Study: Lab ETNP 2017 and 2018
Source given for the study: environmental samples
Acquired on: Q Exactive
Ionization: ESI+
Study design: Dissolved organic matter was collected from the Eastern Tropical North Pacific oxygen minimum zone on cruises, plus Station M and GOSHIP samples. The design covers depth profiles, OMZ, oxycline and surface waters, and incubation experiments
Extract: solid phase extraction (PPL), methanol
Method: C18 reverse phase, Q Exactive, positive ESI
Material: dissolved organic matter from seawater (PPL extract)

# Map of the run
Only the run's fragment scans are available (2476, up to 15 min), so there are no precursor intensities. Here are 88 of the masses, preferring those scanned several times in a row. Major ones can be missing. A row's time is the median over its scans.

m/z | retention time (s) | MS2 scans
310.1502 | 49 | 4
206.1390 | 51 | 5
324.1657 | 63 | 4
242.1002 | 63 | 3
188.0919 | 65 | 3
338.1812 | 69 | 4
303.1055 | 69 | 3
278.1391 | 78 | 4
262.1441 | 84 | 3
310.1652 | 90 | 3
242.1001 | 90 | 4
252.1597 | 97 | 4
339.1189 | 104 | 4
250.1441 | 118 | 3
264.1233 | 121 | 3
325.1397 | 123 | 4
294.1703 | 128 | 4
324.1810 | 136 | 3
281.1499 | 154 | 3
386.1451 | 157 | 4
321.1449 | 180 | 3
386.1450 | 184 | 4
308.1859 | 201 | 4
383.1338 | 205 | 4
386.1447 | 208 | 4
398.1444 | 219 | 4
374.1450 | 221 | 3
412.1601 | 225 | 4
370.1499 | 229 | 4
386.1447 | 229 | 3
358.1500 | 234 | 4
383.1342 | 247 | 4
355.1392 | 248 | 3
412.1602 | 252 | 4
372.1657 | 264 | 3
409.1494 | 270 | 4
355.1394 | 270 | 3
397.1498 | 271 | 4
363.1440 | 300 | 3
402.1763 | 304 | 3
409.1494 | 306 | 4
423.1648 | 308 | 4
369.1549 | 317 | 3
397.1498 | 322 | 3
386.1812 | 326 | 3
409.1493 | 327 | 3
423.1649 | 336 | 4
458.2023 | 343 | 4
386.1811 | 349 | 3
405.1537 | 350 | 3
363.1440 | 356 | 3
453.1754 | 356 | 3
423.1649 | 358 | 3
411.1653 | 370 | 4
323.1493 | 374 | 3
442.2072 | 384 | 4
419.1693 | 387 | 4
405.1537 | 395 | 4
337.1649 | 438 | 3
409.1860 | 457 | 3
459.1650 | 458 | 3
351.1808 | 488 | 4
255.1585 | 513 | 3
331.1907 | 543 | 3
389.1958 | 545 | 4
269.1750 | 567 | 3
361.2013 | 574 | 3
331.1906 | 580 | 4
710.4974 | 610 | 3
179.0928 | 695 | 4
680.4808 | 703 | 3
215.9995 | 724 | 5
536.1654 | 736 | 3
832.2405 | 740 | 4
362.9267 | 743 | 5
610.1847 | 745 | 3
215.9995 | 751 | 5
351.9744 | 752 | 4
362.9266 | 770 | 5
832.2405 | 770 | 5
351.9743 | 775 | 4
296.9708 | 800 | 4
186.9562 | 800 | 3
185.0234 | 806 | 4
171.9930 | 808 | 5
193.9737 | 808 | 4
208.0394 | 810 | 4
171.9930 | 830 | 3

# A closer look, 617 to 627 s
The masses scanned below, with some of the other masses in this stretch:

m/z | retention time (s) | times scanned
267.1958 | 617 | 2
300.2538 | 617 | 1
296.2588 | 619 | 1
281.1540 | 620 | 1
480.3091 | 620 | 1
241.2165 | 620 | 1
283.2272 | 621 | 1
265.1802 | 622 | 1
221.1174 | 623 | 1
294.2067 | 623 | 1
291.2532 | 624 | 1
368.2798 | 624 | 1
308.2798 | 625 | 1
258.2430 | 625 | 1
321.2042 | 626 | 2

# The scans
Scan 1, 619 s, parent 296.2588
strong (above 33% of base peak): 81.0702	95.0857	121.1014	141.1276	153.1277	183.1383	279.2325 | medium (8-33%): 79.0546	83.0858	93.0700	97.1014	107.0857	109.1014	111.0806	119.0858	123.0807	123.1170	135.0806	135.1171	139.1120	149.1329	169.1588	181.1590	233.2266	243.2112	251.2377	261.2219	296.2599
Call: Composition C18H34NO2+; not identified further.
Assigned peaks:
  m/z 79.0546 C6H7+
  m/z 81.0702 C6H9+
  m/z 83.0858 C6H11+
  m/z 93.0700 C7H9+
  m/z 95.0857 C7H11+
  m/z 97.1014 C7H13+
  m/z 107.0857 C8H11+
  m/z 109.1014 C8H13+
  m/z 111.0806 C7H11O+
  m/z 119.0858 C9H11+
  m/z 121.1014 C9H13+
  m/z 123.0807 C8H11O+
  m/z 123.1170 C9H15+
  m/z 135.0806 C9H11O+
  m/z 135.1171 C10H15+
  m/z 139.1120 C9H15O+
  m/z 141.1276 C9H17O+
  m/z 149.1329 C11H17+
  m/z 153.1277 C10H17O+
  m/z 169.1588 C11H21O+
  m/z 181.1590 C12H21O+
  m/z 183.1383 C11H19O2+
  m/z 233.2266 C17H29+
  m/z 243.2112 C18H27+
  m/z 251.2377 C17H31O+
  m/z 261.2219 C18H29O+
  m/z 279.2325 C18H31O2+
  m/z 296.2599 C18H34NO2+ (precursor)

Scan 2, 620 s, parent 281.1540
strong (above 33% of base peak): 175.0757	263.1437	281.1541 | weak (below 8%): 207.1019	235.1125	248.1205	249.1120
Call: C19H21O2+; most likely C19H20O2 as [M+H]+. No structure assigned.
Assigned peaks:
  m/z 175.0757 C11H11O2+
  m/z 235.1125 C17H15O+
  m/z 263.1437 C19H19O+
  m/z 281.1541 C19H21O2+ (precursor)

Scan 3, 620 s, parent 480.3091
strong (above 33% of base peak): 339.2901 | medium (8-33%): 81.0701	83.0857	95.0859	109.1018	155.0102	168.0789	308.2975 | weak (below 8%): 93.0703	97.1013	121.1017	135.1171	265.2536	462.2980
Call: Lipid: LPE 18:1 (C23H46NO7P, [M+H]+). The chain is known only by its carbons and double bonds.
Assigned peaks:
  m/z 81.0701 C6H9+
  m/z 83.0857 C6H11+
  m/z 93.0703 C7H9+
  m/z 95.0859 C7H11+
  m/z 97.1013 C7H13+
  m/z 109.1018 C8H13+
  m/z 121.1017 C9H13+
  m/z 135.1171 C10H15+
  m/z 155.0102 C3H8O5P+
  m/z 168.0789 C5H15NO3P+
  m/z 265.2536 C18H33O+
  m/z 339.2901 C21H39O3+
  m/z 462.2980 C23H45NO6P+

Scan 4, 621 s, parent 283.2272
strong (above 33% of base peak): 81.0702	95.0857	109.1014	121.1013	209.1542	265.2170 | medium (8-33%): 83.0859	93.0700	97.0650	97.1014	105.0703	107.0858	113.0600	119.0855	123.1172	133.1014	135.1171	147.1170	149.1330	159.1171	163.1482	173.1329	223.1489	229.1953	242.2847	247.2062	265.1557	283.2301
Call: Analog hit: FA 18:2;O | [M+H]+ | delta -14.0157 | -CH2. So [M+H]+ of C17H30O3. The formula is firmer than the structure.
Assigned peaks:
  m/z 81.0702 C6H9+
  m/z 83.0859 C6H11+
  m/z 93.0700 C7H9+
  m/z 95.0857 C7H11+
  m/z 97.0650 C6H9O+
  m/z 97.1014 C7H13+
  m/z 105.0703 C8H9+
  m/z 107.0858 C8H11+
  m/z 109.1014 C8H13+
  m/z 119.0855 C9H11+
  m/z 121.1013 C9H13+
  m/z 123.1172 C9H15+
  m/z 133.1014 C10H13+
  m/z 135.1171 C10H15+
  m/z 147.1170 C11H15+
  m/z 149.1330 C11H17+
  m/z 163.1482 C12H19+
  m/z 209.1542 C13H21O2+
  m/z 229.1953 C17H25+
  m/z 247.2062 C17H27O+
  m/z 265.2170 C17H29O2+
  m/z 283.2301 C17H31O3+ (precursor)

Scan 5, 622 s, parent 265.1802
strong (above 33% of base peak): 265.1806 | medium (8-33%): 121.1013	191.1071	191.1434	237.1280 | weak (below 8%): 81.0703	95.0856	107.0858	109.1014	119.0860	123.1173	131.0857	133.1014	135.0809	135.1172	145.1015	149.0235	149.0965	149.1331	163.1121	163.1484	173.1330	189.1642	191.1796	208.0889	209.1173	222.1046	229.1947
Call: Composition C16H25O3+; not identified further.
Assigned peaks:
  m/z 81.0703 C6H9+
  m/z 95.0856 C7H11+
  m/z 107.0858 C8H11+
  m/z 109.1014 C8H13+
  m/z 119.0860 C9H11+
  m/z 121.1013 C9H13+
  m/z 123.1173 C9H15+
  m/z 131.0857 C10H11+
  m/z 133.1014 C10H13+
  m/z 135.0809 C9H11O+
  m/z 135.1172 C10H15+
  m/z 145.1015 C11H13+
  m/z 149.0965 C10H13O+
  m/z 149.1331 C11H17+
  m/z 163.1121 C11H15O+
  m/z 163.1484 C12H19+
  m/z 173.1330 C13H17+
  m/z 189.1642 C14H21+
  m/z 191.1071 C12H15O2+
  m/z 191.1434 C13H19O+
  m/z 191.1796 C14H23+
  m/z 209.1173 C12H17O3+
  m/z 265.1806 C16H25O3+ (precursor)

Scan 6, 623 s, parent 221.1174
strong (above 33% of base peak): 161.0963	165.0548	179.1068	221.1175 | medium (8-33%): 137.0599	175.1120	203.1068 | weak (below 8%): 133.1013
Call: Composition C13H17O3+; not identified further.
Assigned peaks:
  m/z 133.1013 C10H13+
  m/z 137.0599 C8H9O2+
  m/z 161.0963 C11H13O+
  m/z 165.0548 C9H9O3+
  m/z 175.1120 C12H15O+
  m/z 179.1068 C11H15O2+
  m/z 203.1068 C13H15O2+
  m/z 221.1175 C13H17O3+ (precursor)

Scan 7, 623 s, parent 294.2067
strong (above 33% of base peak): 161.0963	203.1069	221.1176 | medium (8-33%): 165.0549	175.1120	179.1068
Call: Composition C17H28NO3+; not identified further. Class: Benzene and substituted derivatives.
Assigned peaks:
  m/z 161.0963 C11H13O+
  m/z 165.0549 C9H9O3+
  m/z 175.1120 C12H15O+
  m/z 179.1068 C11H15O2+
  m/z 221.1176 C13H17O3+

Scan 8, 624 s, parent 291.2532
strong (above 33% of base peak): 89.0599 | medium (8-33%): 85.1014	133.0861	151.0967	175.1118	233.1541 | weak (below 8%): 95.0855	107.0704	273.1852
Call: C16H35O4+; most likely C16H34O4 as [M+H]+. No structure assigned.
Assigned peaks:
  m/z 85.1014 C6H13+
  m/z 95.0855 C7H11+
  m/z 107.0704 C4H11O3+
  m/z 151.0967 C6H15O4+

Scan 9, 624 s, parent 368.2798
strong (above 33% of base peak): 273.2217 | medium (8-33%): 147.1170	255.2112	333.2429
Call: Composition C21H38NO4+; not identified further.
Assigned peaks:
  m/z 147.1170 C11H15+
  m/z 255.2112 C19H27+
  m/z 273.2217 C19H29O+
  m/z 333.2429 C21H33O3+

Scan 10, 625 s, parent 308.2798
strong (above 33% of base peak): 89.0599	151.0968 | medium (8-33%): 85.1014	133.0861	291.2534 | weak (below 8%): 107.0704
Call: Comes out with scan 8, and together they fit one molecule, C16H34O4, as [M+H]+ there and [M+NH4]+ here. Tentatively 2-[2-(2-decoxyethoxy)ethoxy]ethanol, CCCCCCCCCCOCCOCCOCCO or a related isomer (C16H34O4, [M+NH4]+). Class: Organooxygen compounds.
Assigned peaks:
  m/z 85.1014 C6H13+
  m/z 107.0704 C4H11O3+
  m/z 151.0968 C6H15O4+
  m/z 291.2534 C16H35O4+

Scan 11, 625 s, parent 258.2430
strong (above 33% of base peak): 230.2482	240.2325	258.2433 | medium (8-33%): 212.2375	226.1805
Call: C15H32NO2+; most likely C15H31NO2 as [M+H]+. No structure assigned.
Assigned peaks:
  m/z 212.2375 C14H30N+
  m/z 230.2482 C14H32NO+
  m/z 240.2325 C15H30NO+
  m/z 258.2433 C15H32NO2+ (precursor)

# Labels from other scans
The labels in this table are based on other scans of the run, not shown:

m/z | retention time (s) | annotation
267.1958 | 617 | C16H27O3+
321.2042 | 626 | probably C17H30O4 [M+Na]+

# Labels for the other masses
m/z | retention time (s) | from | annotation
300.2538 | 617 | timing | probably [M+NH4]+ of the molecule that gives 283.2272 (C17H30O3)
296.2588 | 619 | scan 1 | C18H34NO2+
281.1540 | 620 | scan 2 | probably C19H20O2 [M+H]+
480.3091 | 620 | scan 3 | LPE 18:1, C23H46NO7P [M+H]+
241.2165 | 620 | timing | probably [M+H-NH3]+ of the molecule that gives 258.2430 (C15H31NO2)
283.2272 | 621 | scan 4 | probably C17H30O3 [M+H]+
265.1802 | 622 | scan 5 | C16H25O3+
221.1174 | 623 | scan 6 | C13H17O3+
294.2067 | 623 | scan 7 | C17H28NO3+
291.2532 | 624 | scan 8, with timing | probably [M+H]+ of the molecule that gives 308.2798 (tentatively 2-[2-(2-decoxyethoxy)ethoxy]ethanol or an isomer), usually a lab contaminant
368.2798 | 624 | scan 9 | C21H38NO4+
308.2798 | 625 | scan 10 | tentatively 2-[2-(2-decoxyethoxy)ethoxy]ethanol or an isomer, C16H34O4 [M+NH4]+, usually a lab contaminant
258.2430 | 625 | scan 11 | probably C15H31NO2 [M+H]+

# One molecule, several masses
- At 621 s, 2 masses probably come from one molecule, C17H30O3: 283.2272 [M+H]+ and 300.2538 [M+NH4]+.
- At 625 s, 2 masses probably come from one molecule, tentatively 2-[2-(2-decoxyethoxy)ethoxy]ethanol or an isomer (C16H34O4), usually a lab contaminant: 308.2798 [M+NH4]+ and 291.2532 [M+H]+.
- At 625 s, 2 masses probably come from one molecule, C15H31NO2: 258.2430 [M+H]+ and 241.2165 [M+H-NH3]+.